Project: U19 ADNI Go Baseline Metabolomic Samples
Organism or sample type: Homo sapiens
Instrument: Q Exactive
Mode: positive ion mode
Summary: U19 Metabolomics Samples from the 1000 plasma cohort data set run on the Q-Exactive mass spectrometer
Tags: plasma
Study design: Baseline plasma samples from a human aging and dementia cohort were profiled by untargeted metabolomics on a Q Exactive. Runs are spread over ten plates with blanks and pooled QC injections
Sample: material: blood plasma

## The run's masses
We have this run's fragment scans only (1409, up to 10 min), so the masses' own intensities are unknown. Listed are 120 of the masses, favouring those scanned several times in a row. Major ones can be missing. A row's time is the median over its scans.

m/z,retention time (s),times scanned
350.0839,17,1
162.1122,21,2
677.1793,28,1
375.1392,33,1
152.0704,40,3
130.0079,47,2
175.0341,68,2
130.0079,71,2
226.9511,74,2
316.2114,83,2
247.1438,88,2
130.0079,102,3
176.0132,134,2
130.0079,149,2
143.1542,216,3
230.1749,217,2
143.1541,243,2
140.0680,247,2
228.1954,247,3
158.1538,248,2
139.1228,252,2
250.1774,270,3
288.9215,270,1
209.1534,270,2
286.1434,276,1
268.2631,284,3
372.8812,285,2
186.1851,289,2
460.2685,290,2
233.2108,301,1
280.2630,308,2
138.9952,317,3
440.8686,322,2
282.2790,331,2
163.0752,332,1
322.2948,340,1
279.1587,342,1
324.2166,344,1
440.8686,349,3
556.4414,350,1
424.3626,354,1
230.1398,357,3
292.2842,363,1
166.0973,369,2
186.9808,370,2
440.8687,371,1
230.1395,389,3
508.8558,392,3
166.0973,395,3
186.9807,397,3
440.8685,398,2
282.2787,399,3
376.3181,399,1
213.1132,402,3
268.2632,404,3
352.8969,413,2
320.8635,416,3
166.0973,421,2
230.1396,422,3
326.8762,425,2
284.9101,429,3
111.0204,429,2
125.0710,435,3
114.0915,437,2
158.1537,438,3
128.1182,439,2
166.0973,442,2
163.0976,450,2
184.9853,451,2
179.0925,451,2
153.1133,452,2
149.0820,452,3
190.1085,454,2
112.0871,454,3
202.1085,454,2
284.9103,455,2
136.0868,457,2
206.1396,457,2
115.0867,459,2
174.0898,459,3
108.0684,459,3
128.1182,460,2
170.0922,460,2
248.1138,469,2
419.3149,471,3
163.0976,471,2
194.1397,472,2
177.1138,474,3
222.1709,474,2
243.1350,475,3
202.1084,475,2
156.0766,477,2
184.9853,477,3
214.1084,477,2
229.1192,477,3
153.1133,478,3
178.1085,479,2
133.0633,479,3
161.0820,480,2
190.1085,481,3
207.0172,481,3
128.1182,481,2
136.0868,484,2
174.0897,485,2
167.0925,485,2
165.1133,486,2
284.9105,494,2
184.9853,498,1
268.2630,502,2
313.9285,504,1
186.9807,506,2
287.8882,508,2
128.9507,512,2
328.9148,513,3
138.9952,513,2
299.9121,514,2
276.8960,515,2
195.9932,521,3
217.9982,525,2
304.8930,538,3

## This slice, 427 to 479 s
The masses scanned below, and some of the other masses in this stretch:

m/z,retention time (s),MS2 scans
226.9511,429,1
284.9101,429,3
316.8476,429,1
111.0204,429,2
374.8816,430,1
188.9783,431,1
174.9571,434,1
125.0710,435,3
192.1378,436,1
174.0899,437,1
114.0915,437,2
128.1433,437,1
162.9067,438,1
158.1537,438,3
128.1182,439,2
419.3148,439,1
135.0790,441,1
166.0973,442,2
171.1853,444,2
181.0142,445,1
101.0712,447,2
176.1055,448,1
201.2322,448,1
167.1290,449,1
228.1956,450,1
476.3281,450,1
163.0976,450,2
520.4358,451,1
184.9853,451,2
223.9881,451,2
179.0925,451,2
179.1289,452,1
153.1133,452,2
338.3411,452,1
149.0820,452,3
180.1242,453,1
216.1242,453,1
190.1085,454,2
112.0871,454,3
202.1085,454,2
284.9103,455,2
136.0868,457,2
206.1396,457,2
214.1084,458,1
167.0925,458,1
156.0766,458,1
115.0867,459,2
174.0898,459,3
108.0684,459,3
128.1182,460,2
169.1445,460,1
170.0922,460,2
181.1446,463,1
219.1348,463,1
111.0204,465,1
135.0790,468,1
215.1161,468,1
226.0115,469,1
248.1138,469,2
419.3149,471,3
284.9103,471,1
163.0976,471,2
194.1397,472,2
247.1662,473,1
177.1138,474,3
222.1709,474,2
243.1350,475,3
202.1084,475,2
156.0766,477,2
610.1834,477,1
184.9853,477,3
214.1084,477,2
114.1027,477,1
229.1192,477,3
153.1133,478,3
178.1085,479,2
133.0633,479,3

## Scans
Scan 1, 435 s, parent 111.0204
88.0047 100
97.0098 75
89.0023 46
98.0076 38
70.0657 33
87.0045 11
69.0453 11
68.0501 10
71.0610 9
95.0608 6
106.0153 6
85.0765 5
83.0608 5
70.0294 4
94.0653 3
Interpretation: No confident formula. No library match.

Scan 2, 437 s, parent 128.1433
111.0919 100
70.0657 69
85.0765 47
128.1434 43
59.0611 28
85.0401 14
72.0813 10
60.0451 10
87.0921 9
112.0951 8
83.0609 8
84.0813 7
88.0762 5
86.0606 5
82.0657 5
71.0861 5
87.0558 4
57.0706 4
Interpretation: Likely formula C8H17N ([M+H]+, ion C8H18N+). Some main peaks are unassigned, so the spectrum may be mixed.

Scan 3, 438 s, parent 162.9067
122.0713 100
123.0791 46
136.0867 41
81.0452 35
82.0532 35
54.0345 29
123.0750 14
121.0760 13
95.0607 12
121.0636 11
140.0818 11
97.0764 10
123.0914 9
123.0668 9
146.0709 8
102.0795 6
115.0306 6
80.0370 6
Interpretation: No confident formula. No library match.

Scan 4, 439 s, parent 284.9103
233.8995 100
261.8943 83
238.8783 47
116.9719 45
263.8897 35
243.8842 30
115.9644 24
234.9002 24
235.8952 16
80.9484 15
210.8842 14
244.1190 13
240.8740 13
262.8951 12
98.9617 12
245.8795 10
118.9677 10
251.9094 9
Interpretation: Reads as inorganic or metal-containing ion. Confidence 0.80.

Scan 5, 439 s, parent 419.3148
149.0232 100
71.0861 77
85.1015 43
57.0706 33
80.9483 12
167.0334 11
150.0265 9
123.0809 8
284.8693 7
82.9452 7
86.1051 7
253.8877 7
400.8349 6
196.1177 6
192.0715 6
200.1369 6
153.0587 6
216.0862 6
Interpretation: Fragments with one fitting formula: 123.0809 C8H11O+, 85.1015 C6H13+, 71.0861 C5H11+. No confident formula. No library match.

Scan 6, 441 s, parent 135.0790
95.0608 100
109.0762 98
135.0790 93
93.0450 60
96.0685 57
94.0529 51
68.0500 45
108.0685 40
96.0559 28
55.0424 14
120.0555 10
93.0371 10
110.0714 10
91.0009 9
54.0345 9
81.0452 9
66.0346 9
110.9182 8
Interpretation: Mass differences fit HCN to 108.0685. Fragments with one fitting formula: 120.0555 C6H6N3+, 96.0559 C4H6N3+, 95.0608 C5H7N2+, 93.0450 C5H5N2+, 81.0452 C4H5N2+. No confident formula. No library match.

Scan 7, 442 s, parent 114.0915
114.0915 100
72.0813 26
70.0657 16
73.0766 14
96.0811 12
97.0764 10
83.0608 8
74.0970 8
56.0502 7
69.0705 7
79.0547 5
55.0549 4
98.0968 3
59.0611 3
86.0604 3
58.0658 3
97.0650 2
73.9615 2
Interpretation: Likely formula C6H11NO ([M+H]+, ion C6H12NO+). Confidence 0.75.
Peaks:
114.0915 = precursor
97.0650 = C6H9O+ (NH3 lost)
96.0811 = C6H10N+ (H2O lost)
86.0604 = C4H8NO+ (C2H4 lost)
79.0547 = C6H7+ (H2O + NH3 lost)
72.0813 = C4H10N+ (C2H2O lost)
70.0657 = C4H8N+ (C2H4O lost)
69.0705 = C5H9+ (CH3NO lost)
58.0658 = C3H8N+ (C3H4O lost)
56.0502 = C3H6N+ (C3H6O lost)
55.0549 = C4H7+ (C2H5NO lost)

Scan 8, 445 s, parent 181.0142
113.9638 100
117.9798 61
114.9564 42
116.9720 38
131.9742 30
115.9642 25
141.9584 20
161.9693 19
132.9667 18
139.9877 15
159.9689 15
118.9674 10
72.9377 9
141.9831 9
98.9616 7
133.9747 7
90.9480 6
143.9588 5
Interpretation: Reads as inorganic or metal-containing ion. Confidence 0.80.

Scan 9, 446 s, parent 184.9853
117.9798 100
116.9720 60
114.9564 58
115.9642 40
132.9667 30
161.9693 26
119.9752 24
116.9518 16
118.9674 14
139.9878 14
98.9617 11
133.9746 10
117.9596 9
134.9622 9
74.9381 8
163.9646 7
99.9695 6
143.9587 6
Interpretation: Reads as inorganic or metal-containing ion. Confidence 0.80.

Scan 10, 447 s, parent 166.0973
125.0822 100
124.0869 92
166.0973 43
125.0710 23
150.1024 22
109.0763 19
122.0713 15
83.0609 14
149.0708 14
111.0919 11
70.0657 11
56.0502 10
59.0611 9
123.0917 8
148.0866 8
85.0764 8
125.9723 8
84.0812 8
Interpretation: Likely formula C8H11N3O ([M+H]+, ion C8H12N3O+). A better scan would help confirm this. Confidence 0.76.
Peaks:
166.0973 = precursor
149.0708 = C8H9N2O+ (NH3 lost)
148.0866 = C8H10N3+ (H2O lost)
125.0710 = C6H9N2O+ (C2H3N lost)
124.0869 = C6H10N3+ (C2H2O lost)
123.0917 = C7H11N2+ (HNCO lost)
122.0713 = C6H8N3+ (C2H4O lost)
111.0919 = C6H11N2+ (C2HNO lost)
109.0763 = C6H9N2+ (C2H3NO lost)
85.0764 = C4H9N2+ (C4H3NO lost)
84.0812 = C5H10N+ (C3H2N2O lost)
83.0609 = C4H7N2+ (C4H5NO lost)
70.0657 = C4H8N+ (C4H4N2O lost)
59.0611 = C2H7N2+
56.0502 = C3H6N+

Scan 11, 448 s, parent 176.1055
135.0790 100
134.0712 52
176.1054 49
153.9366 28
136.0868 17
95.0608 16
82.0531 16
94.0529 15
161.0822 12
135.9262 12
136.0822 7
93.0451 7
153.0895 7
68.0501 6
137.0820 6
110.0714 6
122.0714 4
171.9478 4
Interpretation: Fragments with one fitting formula: 161.0822 C8H9N4+, 137.0820 C6H9N4+, 136.0868 C7H10N3+, 134.0712 C7H8N3+, 110.0714 C5H8N3+. No confident formula. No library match.

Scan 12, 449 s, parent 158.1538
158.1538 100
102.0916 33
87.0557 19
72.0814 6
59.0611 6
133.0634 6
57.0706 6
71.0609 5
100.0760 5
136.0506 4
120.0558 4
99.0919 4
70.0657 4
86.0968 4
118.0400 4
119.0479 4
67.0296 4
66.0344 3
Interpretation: Likely formula C9H19NO ([M+H]+, ion C9H20NO+).

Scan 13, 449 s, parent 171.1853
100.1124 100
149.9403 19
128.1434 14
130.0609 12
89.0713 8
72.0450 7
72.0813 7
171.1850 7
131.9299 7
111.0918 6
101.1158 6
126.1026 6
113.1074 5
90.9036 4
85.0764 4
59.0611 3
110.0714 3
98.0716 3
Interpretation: Likely formula C10H22N2 ([M+H]+, ion C10H23N2+). Confidence 0.89.
Peaks:
171.1850 = precursor
128.1434 = C8H18N+ (C2H5N lost)
113.1074 = C6H13N2+ (C4H10 lost)
100.1124 = C6H14N+ (C4H9N lost)
85.0764 = C4H9N2+ (C6H14 lost)
72.0813 = C4H10N+ (C6H13N lost)

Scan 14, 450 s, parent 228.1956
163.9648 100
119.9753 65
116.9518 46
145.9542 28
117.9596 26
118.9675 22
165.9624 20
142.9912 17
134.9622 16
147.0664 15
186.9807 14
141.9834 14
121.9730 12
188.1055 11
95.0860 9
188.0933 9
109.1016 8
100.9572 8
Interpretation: Tentative composition C13H26NO2+. Some main peaks are unassigned, so the spectrum may be mixed.

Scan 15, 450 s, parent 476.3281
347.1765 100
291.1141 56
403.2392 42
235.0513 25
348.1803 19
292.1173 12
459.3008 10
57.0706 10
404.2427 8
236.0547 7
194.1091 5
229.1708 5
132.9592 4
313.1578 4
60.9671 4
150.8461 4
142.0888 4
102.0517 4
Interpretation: Tentatively bis(2,4-ditert-butylphenyl) hydrogen phosphite, CC(C)(C)c1ccc(OP(O)Oc2ccc(C(C)(C)C)cc2C(C)(C)C)c(C(C)(C)C)c1 (C28H43O3P, [M+NH4]+). Confidence 0.58. Class: Benzene and substituted derivatives.
Peaks:
459.3008 = C28H44O3P+ (NH3 lost)
403.2392 = C24H36O3P+ (C4H11N lost)
347.1765 = C20H28O3P+
291.1141 = C16H20O3P+
235.0513 = C12H12O3P+
57.0706 = C4H9+
Chance of each structure for C28H43O3P [M+NH4]+:
58% bis(2,4-ditert-butylphenyl) hydrogen phosphite, CC(C)(C)c1ccc(OP(O)Oc2ccc(C(C)(C)C)cc2C(C)(C)C)c(C(C)(C)C)c1
42% not listed

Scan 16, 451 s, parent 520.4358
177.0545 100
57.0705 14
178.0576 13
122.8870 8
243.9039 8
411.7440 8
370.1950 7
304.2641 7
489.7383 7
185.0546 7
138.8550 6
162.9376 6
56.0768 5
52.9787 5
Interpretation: Tentative composition C32H58NO4+. Confidence 0.76.
Peaks:
304.2641 = C20H34NO+
177.0545 = C10H9O3+
57.0705 = C4H9+
Chance of each structure for C32H54O4 [M+NH4]+:
30% Docosyl trans-ferulate, CCCCCCCCCCCCCCCCCCCCCCOC(=O)C=Cc1ccc(O)c(OC)c1
3% 1-O-hexyl 2-O-octyl 3-decylbenzene-1,2-dicarboxylate, CCCCCCCCCCc1cccc(C(=O)OCCCCCC)c1C(=O)OCCCCCCCC
67% not listed

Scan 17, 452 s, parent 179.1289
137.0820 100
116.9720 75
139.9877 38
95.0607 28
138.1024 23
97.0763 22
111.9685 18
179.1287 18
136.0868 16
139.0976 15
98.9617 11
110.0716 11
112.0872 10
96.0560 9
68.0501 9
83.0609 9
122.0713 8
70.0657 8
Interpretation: Tentative composition C9H15N4+. Confidence 0.57.
Peaks:
179.1287 = precursor
139.0976 = C6H11N4+ (C3H4 lost)
138.1024 = C7H12N3+ (C2H3N lost)
137.0820 = C6H9N4+ (C3H6 lost)
136.0868 = C7H10N3+ (C2H5N lost)
122.0713 = C6H8N3+ (C3H7N lost)
112.0872 = C5H10N3+ (C4H5N lost)
110.0716 = C5H8N3+ (C4H7N lost)
97.0763 = C5H9N2+ (C4H6N2 lost)
96.0560 = C4H6N3+ (C5H9N lost)
95.0607 = C5H7N2+ (C4H8N2 lost)
83.0609 = C4H7N2+ (C5H8N2 lost)
70.0657 = C4H8N+
68.0501 = C4H6N+

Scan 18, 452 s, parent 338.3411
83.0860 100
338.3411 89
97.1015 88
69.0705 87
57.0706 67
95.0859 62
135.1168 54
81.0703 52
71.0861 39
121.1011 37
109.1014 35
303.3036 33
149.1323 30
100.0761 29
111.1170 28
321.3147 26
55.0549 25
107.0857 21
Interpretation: Likely formula C22H43NO ([M+H]+, ion C22H44NO+). Confidence 0.94.
Peaks:
338.3411 = precursor
321.3147 = C22H41O+ (NH3 lost)
303.3036 = C22H39+ (H2O + NH3 lost)
149.1323 = C11H17+
135.1168 = C10H15+
121.1011 = C9H13+
111.1170 = C8H15+
109.1014 = C8H13+
107.0857 = C8H11+
100.0761 = C5H10NO+
97.1015 = C7H13+
95.0859 = C7H11+
83.0860 = C6H11+
81.0703 = C6H9+
71.0861 = C5H11+
69.0705 = C5H9+
57.0706 = C4H9+
55.0549 = C4H7+

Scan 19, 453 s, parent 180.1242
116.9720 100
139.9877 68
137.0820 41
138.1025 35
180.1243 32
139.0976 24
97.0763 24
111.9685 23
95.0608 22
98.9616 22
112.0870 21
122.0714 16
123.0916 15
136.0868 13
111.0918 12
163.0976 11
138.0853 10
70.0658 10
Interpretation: Tentative composition C8H14N5+. Confidence 0.58.
Peaks:
180.1243 = precursor
163.0976 = C8H11N4+ (NH3 lost)
139.0976 = C6H11N4+ (C2H3N lost)
138.1025 = C7H12N3+ (CH2N2 lost)
137.0820 = C6H9N4+ (C2H5N lost)
136.0868 = C7H10N3+ (CH4N2 lost)
123.0916 = C7H11N2+ (CH3N3 lost)
122.0714 = C6H8N3+ (C2H6N2 lost)
112.0870 = C5H10N3+ (C3H4N2 lost)
111.0918 = C6H11N2+ (C2H3N3 lost)
97.0763 = C5H9N2+ (C3H5N3 lost)
95.0608 = C5H7N2+ (C3H7N3 lost)
70.0658 = C4H8N+

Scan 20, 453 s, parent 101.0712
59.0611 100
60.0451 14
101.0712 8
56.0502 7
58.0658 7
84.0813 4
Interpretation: Likely formula C4H8N2O ([M+H]+, ion C4H9N2O+). Confidence 0.81.
Peaks:
101.0712 = precursor
60.0451 = C2H6NO+ (C2H3N lost)
59.0611 = C2H7N2+ (C2H2O lost)
58.0658 = C3H8N+ (HNCO lost)
56.0502 = C3H6N+ (CH3NO lost)

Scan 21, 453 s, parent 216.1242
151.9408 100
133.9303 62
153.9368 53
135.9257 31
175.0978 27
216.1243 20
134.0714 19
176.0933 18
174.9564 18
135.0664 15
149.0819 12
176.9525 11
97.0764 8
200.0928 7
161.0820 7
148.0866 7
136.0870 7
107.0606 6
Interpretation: Tentative composition C11H14N5+. A better scan would help confirm this. Some main peaks are unassigned, so the spectrum may be mixed.

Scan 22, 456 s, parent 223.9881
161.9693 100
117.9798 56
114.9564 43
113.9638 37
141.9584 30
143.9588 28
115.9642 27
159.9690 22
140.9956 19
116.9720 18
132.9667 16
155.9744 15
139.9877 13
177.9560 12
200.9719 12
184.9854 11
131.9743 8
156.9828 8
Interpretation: Reads as inorganic or metal-containing ion. Confidence 0.80.

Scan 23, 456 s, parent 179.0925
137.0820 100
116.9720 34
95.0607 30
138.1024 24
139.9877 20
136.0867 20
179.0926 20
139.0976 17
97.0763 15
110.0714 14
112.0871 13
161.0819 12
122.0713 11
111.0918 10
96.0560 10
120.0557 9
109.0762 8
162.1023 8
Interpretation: Likely formula C8H10N4O ([M+H]+, ion C8H11N4O+). Confidence 0.84.
Peaks:
179.0926 = precursor
161.0819 = C8H9N4+ (H2O lost)
137.0820 = C6H9N4+ (C2H2O lost)
136.0867 = C7H10N3+ (HNCO lost)
122.0713 = C6H8N3+ (C2H3NO lost)
120.0557 = C6H6N3+ (C2H5NO lost)
112.0871 = C5H10N3+ (C3HNO lost)
111.0918 = C6H11N2+ (C2N2O lost)
110.0714 = C5H8N3+ (C3H3NO lost)
109.0762 = C6H9N2+ (C2H2N2O lost)
97.0763 = C5H9N2+ (C3H2N2O lost)
96.0560 = C4H6N3+ (C4H5NO lost)
95.0607 = C5H7N2+ (C3H4N2O lost)

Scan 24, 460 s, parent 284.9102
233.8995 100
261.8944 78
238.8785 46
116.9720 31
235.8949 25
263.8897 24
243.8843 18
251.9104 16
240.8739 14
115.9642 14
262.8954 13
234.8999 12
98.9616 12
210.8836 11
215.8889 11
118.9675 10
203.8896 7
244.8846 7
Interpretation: Reads as inorganic or metal-containing ion. Confidence 0.80.

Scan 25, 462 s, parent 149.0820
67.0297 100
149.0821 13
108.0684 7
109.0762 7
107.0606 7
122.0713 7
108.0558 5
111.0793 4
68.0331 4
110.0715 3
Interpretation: Likely formula C7H8N4 ([M+H]+, ion C7H9N4+). Confidence 0.80.
Peaks:
149.0821 = precursor
122.0713 = C6H8N3+ (HCN lost)
109.0762 = C6H9N2+ (CN2 lost)
108.0558 = C5H6N3+ (C2H3N lost)
107.0606 = C6H7N2+ (CH2N2 lost)
67.0297 = C3H3N2+ (C4H6N2 lost)
Chance of each structure for C7H8N4 [M+H]+:
23% (2,6-dimethylpyrimidin-4-yl)cyanamide, Cc1cc(NC#N)nc(C)n1
14% (4,6-Dimethylpyrimidin-2-yl)cyanamide, Cc1cc(C)nc(NC#N)n1
10% 5,7-dimethyl-[1,2,4]triazolo[1,5-a]pyrimidine, Cc1cc(C)n2ncnc2n1
53% not listed

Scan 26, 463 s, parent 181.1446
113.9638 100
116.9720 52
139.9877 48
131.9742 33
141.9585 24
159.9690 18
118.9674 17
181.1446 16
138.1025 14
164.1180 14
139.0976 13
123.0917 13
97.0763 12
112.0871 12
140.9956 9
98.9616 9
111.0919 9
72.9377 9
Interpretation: Composition C9H17N4+; not identified further. This ion alone may not settle the call. Some main peaks are unassigned, so the spectrum may be mixed.

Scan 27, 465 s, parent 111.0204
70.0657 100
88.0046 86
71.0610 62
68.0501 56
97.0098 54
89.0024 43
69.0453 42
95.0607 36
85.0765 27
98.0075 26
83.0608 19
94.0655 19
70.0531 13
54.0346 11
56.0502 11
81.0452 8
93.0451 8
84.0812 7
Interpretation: No confident formula. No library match.

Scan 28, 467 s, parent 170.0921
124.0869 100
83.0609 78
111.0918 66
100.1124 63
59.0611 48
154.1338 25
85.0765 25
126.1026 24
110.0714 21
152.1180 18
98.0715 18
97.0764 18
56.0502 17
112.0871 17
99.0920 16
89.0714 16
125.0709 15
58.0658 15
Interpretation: Likely formula C7H11N3O2 ([M+H]+, ion C7H12N3O2+). Confidence 0.80.
Peaks:
126.1026 = C6H12N3+ (CO2 lost)
125.0709 = C6H9N2O+ (CH3NO lost)
124.0869 = C6H10N3+ (CH2O2 lost)
112.0871 = C5H10N3+ (C2H2O2 lost)
111.0918 = C6H11N2+ (CHNO2 lost)
110.0714 = C5H8N3+ (C2H4O2 lost)
99.0920 = C5H11N2+ (C2HNO2 lost)
98.0715 = C4H8N3+ (C3H4O2 lost)
97.0764 = C5H9N2+ (C2H3NO2 lost)
89.0714 = C3H9N2O+ (C4H3NO lost)
85.0765 = C4H9N2+ (C3H3NO2 lost)
83.0609 = C4H7N2+ (C3H5NO2 lost)
59.0611 = C2H7N2+
58.0658 = C3H8N+
56.0502 = C3H6N+
Chance of each structure:
6% 1-Methyl-L-histidine, Cn1cnc(CC(N)C(=O)O)c1 as [M+H]+
6% 3-methylhistidine, C[n+]1c[nH]cc1CC(N)C(=O)O as [M+H]+
4% 2-(1H-imidazol-5-ylmethylamino)propanoic acid, CC(NCc1cnc[nH]1)C(=O)O as [M+H]+
84% not listed

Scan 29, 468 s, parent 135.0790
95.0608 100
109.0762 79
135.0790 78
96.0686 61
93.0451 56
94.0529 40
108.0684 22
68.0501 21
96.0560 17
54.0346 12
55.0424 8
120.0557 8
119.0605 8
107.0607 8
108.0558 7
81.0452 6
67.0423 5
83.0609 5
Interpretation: Mass differences fit HCN to 108.0684. Fragments with one fitting formula: 120.0557 C6H6N3+, 119.0605 C7H7N2+, 108.0558 C5H6N3+, 107.0607 C6H7N2+, 96.0560 C4H6N3+, 95.0608 C5H7N2+, 93.0451 C5H5N2+, 83.0609 C4H7N2+, 81.0452 C4H5N2+. No confident formula. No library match.

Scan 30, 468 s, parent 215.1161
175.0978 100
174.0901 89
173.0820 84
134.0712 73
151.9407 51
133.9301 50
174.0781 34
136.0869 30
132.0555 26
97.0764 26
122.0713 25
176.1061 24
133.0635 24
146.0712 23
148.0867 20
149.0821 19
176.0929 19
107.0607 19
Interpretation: Fragments with one fitting formula: 173.0820 C9H9N4+, 149.0821 C7H9N4+, 148.0867 C8H10N3+, 146.0712 C8H8N3+, 136.0869 C7H10N3+, 107.0607 C6H7N2+, 97.0764 C5H9N2+. No confident formula. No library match.

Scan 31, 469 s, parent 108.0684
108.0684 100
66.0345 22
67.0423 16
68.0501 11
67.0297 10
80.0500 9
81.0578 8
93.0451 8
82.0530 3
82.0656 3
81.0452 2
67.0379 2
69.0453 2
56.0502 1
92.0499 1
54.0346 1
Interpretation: Mass differences fit HCN to 81.0578. Fragments with one fitting formula: 93.0451 C5H5N2+, 81.0452 C4H5N2+, 80.0500 C5H6N+. No confident formula. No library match.

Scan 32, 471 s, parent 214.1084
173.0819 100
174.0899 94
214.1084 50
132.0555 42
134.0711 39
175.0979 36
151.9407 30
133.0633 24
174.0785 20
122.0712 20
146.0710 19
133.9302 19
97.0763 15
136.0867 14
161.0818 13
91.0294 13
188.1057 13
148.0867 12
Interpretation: Composition C11H12N5+; not identified further. A better scan would help confirm this. Confidence 0.94.
Peaks:
214.1084 = precursor
188.1057 = C10H12N4+•
175.0979 = C9H11N4+ (C2HN lost)
174.0899 = C9H10N4+•
173.0819 = C9H9N4+ (C2H3N lost)
161.0818 = C8H9N4+ (C3H3N lost)
148.0867 = C8H10N3+ (C3H2N2 lost)
146.0710 = C8H8N3+ (C3H4N2 lost)
136.0867 = C7H10N3+ (C4H2N2 lost)
134.0711 = C7H8N3+ (C4H4N2 lost)
133.0633 = C7H7N3+•
132.0555 = C7H6N3+ (C4H6N2 lost)
122.0712 = C6H8N3+ (C5H4N2 lost)
97.0763 = C5H9N2+
91.0294 = C5H3N2+

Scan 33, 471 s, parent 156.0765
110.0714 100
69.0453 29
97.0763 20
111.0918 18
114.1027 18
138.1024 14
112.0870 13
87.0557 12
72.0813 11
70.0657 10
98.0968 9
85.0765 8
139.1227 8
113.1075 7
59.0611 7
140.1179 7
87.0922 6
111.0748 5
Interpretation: Tentatively histidine, NC(Cc1c[nH]cn1)C(=O)O (C6H9N3O2, [M+H]+). Confidence 0.63.
Peaks:
112.0870 = C5H10N3+ (CO2 lost)
110.0714 = C5H8N3+ (CH2O2 lost)
97.0763 = C5H9N2+ (CHNO2 lost)
87.0557 = C3H7N2O+ (C3H3NO lost)
85.0765 = C4H9N2+ (C2HNO2 lost)
72.0813 = C4H10N+ (C2N2O2 lost)
70.0657 = C4H8N+ (C2H2N2O2 lost)
69.0453 = C3H5N2+ (C3H5NO2 lost)
59.0611 = C2H7N2+ (C4H3NO2 lost)
Chance of each structure for C6H9N3O2 [M+H]+:
63% histidine, NC(Cc1c[nH]cn1)C(=O)O
37% not listed

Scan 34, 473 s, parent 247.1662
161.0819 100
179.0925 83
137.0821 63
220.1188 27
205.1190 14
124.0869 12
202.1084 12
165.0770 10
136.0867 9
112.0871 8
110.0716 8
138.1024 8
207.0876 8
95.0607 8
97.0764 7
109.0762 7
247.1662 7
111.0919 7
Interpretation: Tentative composition C12H19N6+. This ion alone may not settle the call. Confidence 0.86.
Peaks:
247.1662 = precursor
205.1190 = C9H13N6+ (C3H6 lost)
202.1084 = C10H12N5+ (C2H7N lost)
161.0819 = C8H9N4+ (C4H10N2 lost)
138.1024 = C7H12N3+
137.0821 = C6H9N4+
136.0867 = C7H10N3+
124.0869 = C6H10N3+
112.0871 = C5H10N3+
111.0919 = C6H11N2+
110.0716 = C5H8N3+
109.0762 = C6H9N2+
97.0764 = C5H9N2+
95.0607 = C5H7N2+

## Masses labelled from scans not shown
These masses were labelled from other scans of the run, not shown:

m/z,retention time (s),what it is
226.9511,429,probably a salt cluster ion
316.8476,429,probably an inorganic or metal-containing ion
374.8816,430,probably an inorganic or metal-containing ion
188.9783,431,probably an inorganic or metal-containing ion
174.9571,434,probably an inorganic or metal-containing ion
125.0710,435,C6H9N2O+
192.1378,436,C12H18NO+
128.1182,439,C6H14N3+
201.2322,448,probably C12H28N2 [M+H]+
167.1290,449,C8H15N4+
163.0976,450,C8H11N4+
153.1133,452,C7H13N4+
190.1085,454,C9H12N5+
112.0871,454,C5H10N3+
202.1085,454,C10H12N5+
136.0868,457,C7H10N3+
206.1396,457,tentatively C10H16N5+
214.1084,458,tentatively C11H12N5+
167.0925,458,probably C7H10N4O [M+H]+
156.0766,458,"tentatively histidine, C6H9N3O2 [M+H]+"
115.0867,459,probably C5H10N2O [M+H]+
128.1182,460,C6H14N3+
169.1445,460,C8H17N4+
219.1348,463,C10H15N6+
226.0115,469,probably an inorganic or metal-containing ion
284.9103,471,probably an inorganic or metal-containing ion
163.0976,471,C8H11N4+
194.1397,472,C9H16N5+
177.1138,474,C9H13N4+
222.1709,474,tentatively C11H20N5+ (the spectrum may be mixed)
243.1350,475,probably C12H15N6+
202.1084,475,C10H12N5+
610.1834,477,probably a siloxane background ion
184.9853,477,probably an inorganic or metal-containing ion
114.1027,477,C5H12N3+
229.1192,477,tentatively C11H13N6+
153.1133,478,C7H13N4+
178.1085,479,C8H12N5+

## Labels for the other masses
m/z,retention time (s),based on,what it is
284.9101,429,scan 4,probably an inorganic or metal-containing ion
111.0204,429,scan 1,unknown
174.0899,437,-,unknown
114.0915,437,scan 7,probably C6H11NO [M+H]+
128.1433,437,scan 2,probably C8H17N [M+H]+ (the spectrum may be mixed)
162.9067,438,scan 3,unknown
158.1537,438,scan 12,probably C9H19NO [M+H]+
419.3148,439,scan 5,unknown
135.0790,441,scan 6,unknown
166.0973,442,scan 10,probably C8H11N3O [M+H]+
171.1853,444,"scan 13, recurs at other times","probably C10H22N2 [M+H]+ (perhaps background, or a peak's tail)"
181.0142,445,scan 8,probably an inorganic or metal-containing ion
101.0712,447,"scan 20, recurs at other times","probably C4H8N2O [M+H]+ (perhaps background, or a peak's tail)"
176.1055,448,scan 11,unknown
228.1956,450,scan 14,tentatively C13H26NO2+ (the spectrum may be mixed)
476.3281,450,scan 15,"tentatively bis(2,4-ditert-butylphenyl) hydrogen phosphite, C28H43O3P [M+NH4]+, usually a lab contaminant"
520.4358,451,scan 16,tentatively C32H58NO4+
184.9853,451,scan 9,probably an inorganic or metal-containing ion
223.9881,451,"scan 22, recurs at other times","probably an inorganic or metal-containing ion (perhaps background, or a peak's tail)"
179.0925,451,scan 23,probably C8H10N4O [M+H]+
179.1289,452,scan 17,tentatively C9H15N4+
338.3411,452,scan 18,probably C22H43NO [M+H]+
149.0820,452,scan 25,probably C7H8N4 [M+H]+
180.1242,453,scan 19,tentatively C8H14N5+
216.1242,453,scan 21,tentatively C11H14N5+ (the spectrum may be mixed)
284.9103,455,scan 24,probably an inorganic or metal-containing ion
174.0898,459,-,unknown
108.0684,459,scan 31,unknown
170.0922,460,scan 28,probably C7H11N3O2 [M+H]+
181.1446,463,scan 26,probably C9H17N4+ (the spectrum may be mixed)
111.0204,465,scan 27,unknown
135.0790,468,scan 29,unknown
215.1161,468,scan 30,unknown
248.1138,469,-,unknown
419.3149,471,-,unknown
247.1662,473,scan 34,tentatively C12H19N6+
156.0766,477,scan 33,"tentatively histidine, C6H9N3O2 [M+H]+"
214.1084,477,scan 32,probably C11H12N5+
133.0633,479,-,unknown